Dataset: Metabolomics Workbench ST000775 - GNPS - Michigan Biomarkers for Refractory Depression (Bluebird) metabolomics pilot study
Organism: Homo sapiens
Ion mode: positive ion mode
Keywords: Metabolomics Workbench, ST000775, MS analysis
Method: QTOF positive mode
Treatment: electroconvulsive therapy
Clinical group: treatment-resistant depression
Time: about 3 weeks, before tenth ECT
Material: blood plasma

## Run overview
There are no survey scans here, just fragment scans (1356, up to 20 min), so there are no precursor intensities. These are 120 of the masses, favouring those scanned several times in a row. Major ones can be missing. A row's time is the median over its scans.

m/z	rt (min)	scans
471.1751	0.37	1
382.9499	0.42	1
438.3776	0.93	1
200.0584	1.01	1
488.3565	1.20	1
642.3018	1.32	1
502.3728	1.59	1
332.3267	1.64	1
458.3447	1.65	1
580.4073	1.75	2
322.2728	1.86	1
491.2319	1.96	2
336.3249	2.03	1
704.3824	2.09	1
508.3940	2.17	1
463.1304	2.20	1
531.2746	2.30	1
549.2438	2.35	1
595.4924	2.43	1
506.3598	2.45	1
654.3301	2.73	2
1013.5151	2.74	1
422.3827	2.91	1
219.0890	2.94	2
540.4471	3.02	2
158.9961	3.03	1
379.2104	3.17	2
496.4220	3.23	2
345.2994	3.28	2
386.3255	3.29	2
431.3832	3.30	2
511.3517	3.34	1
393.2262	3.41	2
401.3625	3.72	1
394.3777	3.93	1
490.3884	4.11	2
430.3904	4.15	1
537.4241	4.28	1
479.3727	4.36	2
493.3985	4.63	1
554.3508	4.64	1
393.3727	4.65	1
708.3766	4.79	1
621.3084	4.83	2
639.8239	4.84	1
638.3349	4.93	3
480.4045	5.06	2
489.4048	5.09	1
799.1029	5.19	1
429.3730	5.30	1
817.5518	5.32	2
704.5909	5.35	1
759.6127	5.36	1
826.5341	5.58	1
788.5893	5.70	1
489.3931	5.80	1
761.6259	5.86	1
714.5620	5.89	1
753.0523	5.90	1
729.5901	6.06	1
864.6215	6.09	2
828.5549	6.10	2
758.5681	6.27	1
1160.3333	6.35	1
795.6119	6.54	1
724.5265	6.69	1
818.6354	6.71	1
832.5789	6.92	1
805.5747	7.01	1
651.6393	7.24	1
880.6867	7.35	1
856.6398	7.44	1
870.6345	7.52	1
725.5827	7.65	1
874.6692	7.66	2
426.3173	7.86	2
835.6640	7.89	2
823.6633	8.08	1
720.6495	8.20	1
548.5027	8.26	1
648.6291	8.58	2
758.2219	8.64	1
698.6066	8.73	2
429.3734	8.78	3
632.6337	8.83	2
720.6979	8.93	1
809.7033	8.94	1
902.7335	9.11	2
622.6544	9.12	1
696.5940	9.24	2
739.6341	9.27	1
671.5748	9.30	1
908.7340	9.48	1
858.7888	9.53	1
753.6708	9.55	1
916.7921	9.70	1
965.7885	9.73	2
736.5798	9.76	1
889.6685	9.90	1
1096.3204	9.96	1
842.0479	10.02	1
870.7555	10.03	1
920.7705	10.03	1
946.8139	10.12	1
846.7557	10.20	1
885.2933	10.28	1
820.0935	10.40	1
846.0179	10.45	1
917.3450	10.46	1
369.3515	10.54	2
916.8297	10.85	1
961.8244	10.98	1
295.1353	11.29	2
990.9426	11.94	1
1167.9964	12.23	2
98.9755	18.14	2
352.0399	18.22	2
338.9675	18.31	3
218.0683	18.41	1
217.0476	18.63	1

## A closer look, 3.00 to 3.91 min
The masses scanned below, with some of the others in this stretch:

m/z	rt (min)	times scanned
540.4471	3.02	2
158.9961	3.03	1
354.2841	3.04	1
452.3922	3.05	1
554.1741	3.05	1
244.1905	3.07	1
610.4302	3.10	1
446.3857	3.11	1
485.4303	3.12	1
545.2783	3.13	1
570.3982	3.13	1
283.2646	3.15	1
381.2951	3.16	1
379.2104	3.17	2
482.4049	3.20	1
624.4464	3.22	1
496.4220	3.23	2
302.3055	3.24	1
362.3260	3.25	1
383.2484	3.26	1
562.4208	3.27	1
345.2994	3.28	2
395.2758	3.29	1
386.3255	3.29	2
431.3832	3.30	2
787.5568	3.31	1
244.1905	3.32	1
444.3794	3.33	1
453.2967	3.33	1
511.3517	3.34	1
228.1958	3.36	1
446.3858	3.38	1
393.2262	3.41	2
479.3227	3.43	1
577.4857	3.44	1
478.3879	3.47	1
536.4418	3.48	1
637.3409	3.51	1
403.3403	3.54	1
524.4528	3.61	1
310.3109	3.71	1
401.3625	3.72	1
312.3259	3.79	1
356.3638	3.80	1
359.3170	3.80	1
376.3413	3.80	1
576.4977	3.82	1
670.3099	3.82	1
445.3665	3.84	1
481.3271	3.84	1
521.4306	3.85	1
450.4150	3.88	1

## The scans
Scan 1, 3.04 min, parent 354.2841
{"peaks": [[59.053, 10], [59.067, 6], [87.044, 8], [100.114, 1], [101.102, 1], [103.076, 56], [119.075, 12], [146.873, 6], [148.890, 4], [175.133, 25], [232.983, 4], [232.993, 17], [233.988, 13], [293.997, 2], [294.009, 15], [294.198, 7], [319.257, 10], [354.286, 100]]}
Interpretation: Tentative composition C17H40NO6+. This scan alone may not settle the call.

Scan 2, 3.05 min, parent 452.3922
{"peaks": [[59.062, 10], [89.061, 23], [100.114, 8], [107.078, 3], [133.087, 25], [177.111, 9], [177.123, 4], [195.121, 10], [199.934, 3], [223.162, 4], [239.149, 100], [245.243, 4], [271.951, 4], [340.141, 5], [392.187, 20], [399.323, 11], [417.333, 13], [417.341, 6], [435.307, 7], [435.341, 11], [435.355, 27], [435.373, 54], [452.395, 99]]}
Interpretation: Ion C24H54NO6+, likely [M+NH4]+ of C24H50O6; structure open. (p = 0.91). Likely class: Organooxygen compounds. This scan alone may not settle the call.
Candidates for C24H50O6 [M+NH4]+, with the chance of each: CCCCCCCCCCCCCCOCCOCCOCCOCCOCCO: 0.48; not listed: 0.52
Peak assignments: 239.149 = C10H23O6+; 452.395 = C24H54NO6+ precursor

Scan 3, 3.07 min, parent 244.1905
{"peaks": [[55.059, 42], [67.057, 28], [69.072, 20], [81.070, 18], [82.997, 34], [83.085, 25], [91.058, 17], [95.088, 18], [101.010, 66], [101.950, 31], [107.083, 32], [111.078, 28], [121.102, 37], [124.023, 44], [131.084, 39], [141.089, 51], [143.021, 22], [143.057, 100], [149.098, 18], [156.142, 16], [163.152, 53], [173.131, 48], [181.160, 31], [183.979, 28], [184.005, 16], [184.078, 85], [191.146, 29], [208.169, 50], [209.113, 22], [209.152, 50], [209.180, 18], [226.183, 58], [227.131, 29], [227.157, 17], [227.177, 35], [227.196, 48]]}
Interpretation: Mass differences fit 2 H2O to 208.169. By mass alone: 83.085 C6H11+, 81.070 C6H9+.

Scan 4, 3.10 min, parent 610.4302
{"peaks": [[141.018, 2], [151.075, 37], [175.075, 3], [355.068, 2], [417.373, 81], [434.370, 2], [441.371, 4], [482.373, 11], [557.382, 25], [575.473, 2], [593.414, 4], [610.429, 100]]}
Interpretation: Ion C34H60NO8+, likely [M+NH4]+ of C34H56O8; structure open. (p = 1.00). Likely class: Prenol lipids.
Candidates for C34H56O8 [M+NH4]+, with the chance of each: Cc1c(OC2OC(C(=O)O)C(O)C(O)C2O)cc2c(c1C)OC(C)(CCCC(C)CCCC(C)CCCC(C)C)CC2 (in silico): 0.19; not listed: 0.81
Peak assignments: 151.075 = C9H11O2+; 417.373 = C28H49O2+; 441.371 = C30H49O2+; 482.373 = C24H52NO8+; 557.382 = C34H53O6+; 610.429 = C34H60NO8+ precursor

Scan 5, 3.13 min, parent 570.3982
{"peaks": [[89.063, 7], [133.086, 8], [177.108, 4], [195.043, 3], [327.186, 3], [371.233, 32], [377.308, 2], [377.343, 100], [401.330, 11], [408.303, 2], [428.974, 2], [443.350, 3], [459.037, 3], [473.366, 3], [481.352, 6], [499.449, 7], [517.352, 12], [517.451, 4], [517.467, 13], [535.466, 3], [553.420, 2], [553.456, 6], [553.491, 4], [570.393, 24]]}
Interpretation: Composition C31H56NO8+; not identified further. (p = 0.97).
Peak assignments: 371.233 = C19H33NO6+•; 377.343 = C25H45O2+; 401.330 = C26H43NO2+•; 481.352 = C28H49O6+; 517.352 = C31H49O6+

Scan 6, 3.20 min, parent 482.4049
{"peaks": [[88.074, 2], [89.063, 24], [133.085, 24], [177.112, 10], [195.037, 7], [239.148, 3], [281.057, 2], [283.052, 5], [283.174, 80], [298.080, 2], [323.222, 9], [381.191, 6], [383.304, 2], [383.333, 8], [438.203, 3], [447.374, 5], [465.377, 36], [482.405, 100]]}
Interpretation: Ion C25H56NO7+, likely [M+NH4]+ of C25H52O7; structure open. (p = 0.91). Likely class: Organooxygen compounds.
Candidates for C25H52O7 [M+NH4]+, with the chance of each: CCCCCCCCCCCCCOCCOCCOCCOCCOCCOCCO: 0.22; CCCCCCCCCCCC(C)OCCOCCOCCOCCOCCOCCO (in silico): 0.10; not listed: 0.68
Peak assignments: 283.174 = C12H27O7+; 465.377 = C25H53O7+; 482.405 = C25H56NO7+ precursor

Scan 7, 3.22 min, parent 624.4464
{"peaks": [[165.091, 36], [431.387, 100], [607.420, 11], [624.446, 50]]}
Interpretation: Ion C35H62NO8+, likely [M+NH4]+ of C35H58O8; structure open. (p = 1.00). Likely class: Prenol lipids.
Candidates for C35H58O8 [M+NH4]+, with the chance of each: Cc1c(C)c2c(c(C)c1OC1OC(C(=O)O)C(O)C(O)C1O)CCC(C)(CCCC(C)CCCC(C)CCCC(C)C)O2 (in silico): 0.23; not listed: 0.77
Peak assignments: 165.091 = C10H13O2+; 431.387 = C29H51O2+; 607.420 = C35H59O8+; 624.446 = C35H62NO8+ precursor

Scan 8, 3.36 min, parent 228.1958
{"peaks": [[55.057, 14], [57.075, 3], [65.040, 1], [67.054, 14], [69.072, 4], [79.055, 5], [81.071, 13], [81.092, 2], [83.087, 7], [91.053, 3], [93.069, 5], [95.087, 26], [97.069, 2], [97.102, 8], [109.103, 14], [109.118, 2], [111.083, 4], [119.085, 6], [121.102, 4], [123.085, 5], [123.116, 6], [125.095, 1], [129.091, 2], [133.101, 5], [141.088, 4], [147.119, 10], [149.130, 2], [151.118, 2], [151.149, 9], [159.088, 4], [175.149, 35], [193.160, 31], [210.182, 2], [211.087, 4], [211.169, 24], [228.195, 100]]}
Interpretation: Composition C13H26NO2+; not identified further. (p = 1.00). Likely class: Fatty Acyls.
Peak assignments: 67.054 = C5H7+; 79.055 = C6H7+; 83.087 = C6H11+; 91.053 = C7H7+; 95.087 = C7H11+; 97.102 = C7H13+; 119.085 = C9H11+; 121.102 = C9H13+; 123.116 = C9H15+; 129.091 = C7H13O2+; 133.101 = C10H13+; 151.149 = C11H19+; 175.149 = C13H19+; 193.160 = C13H21O+; 211.169 = C13H23O2+; 228.195 = C13H26NO2+ precursor

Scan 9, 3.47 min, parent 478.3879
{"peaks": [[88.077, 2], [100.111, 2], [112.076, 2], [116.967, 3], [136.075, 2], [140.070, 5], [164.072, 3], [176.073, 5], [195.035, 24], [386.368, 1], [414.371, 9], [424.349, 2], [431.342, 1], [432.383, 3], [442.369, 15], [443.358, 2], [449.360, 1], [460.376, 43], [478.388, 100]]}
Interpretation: Composition C29H52NO4+; not identified further. (p = 0.99).
Peak assignments: 88.077 = C4H10NO+; 112.076 = C6H10NO+; 140.070 = C7H10NO2+; 432.383 = C28H50NO2+; 442.369 = C29H48NO2+; 460.376 = C29H50NO3+; 478.388 = C29H52NO4+ precursor

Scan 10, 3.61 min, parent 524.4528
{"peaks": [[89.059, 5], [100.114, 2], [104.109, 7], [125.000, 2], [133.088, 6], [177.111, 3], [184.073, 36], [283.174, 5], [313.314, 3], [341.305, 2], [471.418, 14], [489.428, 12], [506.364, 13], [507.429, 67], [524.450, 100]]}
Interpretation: Mass differences fit NH3 to 507.429. Candidate ion formulas, none certain: C32H59N3NaO+ 0.80. Top candidate: [M+Na]+ of C32H59N3O.

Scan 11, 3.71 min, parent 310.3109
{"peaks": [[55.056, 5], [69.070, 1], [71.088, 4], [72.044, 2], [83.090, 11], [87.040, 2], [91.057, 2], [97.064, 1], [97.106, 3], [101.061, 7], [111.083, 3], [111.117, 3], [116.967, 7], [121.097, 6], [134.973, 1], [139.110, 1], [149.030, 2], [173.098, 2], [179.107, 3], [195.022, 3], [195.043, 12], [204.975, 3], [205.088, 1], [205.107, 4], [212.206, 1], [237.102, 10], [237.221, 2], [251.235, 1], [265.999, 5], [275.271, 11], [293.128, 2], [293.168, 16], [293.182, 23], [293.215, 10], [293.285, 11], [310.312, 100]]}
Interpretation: Tentative composition C20H40NO+. This scan alone may not settle the call.

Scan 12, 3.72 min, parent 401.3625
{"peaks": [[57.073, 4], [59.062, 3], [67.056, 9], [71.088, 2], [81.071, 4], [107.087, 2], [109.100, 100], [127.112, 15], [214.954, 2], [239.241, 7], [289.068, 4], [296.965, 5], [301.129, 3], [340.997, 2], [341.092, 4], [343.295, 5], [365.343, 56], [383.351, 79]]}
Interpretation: Ion C24H49O4+, likely [M+H]+ of C24H48O4; structure open. (p = 0.99). Likely class: Fatty Acyls.
Peak assignments: 109.100 = C8H13+; 127.112 = C8H15O+; 365.343 = C24H45O2+; 383.351 = C24H47O3+

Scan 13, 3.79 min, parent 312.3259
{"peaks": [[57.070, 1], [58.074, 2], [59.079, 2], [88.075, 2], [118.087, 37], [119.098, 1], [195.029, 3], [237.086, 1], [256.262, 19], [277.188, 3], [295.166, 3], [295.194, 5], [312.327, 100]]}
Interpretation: By mass alone: 88.075 C4H10NO+.

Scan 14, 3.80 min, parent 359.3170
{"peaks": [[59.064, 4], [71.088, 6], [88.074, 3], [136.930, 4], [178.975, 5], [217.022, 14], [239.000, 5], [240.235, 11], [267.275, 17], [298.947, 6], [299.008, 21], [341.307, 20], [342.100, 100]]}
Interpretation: Tentative composition C21H43O4+. This scan alone may not settle the call. Much of the strong signal is not assigned to this ion.

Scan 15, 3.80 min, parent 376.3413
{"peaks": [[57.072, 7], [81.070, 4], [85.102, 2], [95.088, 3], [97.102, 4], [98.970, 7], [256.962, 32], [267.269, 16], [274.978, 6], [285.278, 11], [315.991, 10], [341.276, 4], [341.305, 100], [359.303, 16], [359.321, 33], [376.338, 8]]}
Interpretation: Tentative composition C21H46NO4+. Another ion of the same compound would help confirm this. (p = 0.88).
Peak assignments: 81.070 = C6H9+; 267.269 = C18H35O+; 285.278 = C18H37O2+; 341.305 = C21H41O3+

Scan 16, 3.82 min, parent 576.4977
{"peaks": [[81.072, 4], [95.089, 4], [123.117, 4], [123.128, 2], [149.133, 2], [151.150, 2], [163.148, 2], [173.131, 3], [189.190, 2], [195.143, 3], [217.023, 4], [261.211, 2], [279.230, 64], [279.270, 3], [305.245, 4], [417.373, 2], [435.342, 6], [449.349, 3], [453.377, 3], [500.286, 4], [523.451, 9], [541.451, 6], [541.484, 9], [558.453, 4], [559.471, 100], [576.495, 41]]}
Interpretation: Ion C36H66NO4+, likely [M+NH4]+ of C36H62O4; structure open. (p = 0.94).
Peak assignments: 123.117 = C9H15+; 523.451 = C36H59O2+; 559.471 = C36H63O4+; 576.495 = C36H66NO4+ precursor

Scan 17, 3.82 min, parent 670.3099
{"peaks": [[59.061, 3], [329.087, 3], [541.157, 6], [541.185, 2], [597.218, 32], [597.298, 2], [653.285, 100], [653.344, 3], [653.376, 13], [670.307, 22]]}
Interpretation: Mass differences fit NH3 to 653.285. Candidate ion formulas, none certain: C36H43F3N3O6+ 0.11.

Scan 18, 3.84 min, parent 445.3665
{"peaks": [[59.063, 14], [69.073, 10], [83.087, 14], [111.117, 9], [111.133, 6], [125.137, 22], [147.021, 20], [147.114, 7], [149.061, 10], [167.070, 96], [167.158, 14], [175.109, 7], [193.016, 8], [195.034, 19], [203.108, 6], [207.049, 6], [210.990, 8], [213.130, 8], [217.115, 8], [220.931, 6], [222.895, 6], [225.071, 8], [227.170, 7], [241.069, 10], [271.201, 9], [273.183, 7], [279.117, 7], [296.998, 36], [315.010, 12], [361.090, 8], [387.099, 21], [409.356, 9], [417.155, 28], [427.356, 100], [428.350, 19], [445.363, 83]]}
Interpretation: Mass differences fit H2O to 427.356. By mass alone: 111.117 C8H15+.

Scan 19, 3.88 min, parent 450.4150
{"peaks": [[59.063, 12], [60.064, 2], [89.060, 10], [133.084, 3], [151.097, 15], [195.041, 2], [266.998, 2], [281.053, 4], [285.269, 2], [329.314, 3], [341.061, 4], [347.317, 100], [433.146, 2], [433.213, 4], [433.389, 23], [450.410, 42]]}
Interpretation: Tentative composition C25H56NO5+. (p = 0.61).
Peak assignments: 151.097 = C6H15O4+; 347.317 = C20H43O4+; 433.389 = C25H53O5+

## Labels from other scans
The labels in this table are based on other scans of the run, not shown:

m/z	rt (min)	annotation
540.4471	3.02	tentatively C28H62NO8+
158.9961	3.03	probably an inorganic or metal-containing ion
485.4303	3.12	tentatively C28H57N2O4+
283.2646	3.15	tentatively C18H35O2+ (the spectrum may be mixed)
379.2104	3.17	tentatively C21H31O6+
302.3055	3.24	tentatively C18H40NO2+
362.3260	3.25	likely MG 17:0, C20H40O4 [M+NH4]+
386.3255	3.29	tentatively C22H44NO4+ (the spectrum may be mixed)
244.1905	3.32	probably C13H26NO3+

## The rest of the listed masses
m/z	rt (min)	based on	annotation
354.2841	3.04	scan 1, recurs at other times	tentatively C17H40NO6+ (perhaps background, or a peak's tail)
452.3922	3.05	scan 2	probably C24H50O6 [M+NH4]+
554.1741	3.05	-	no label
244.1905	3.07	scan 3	no label
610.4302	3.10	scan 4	probably C34H56O8 [M+NH4]+
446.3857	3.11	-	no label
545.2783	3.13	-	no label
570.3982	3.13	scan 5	C31H56NO8+
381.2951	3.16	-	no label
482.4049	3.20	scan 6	probably C25H52O7 [M+NH4]+
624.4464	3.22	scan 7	probably C35H58O8 [M+NH4]+
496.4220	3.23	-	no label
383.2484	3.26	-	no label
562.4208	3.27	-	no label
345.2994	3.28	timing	probably [M+H]+ of the molecule that gives 362.3260 (likely MG 17:0)
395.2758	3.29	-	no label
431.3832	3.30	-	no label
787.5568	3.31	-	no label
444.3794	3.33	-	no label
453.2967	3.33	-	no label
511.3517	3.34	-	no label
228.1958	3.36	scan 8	C13H26NO2+
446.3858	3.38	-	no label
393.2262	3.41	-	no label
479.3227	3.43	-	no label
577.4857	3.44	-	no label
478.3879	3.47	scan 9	C29H52NO4+
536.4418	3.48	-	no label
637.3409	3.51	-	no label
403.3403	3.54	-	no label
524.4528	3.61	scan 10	no label
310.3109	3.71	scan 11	tentatively C20H40NO+
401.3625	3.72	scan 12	probably C24H48O4 [M+H]+
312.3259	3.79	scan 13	no label
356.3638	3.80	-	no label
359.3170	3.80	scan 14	tentatively C21H43O4+ (the spectrum may be mixed)
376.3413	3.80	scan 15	tentatively C21H46NO4+
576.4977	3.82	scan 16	probably C36H62O4 [M+NH4]+
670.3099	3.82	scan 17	no label
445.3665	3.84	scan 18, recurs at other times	no label (perhaps background, or a peak's tail)
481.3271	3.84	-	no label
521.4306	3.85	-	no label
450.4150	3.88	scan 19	tentatively C25H56NO5+

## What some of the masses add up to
- At 3.25 min, 2 masses probably come from one molecule, likely MG 17:0 (C20H40O4): 362.3260 [M+NH4]+ and 345.2994 [M+H]+.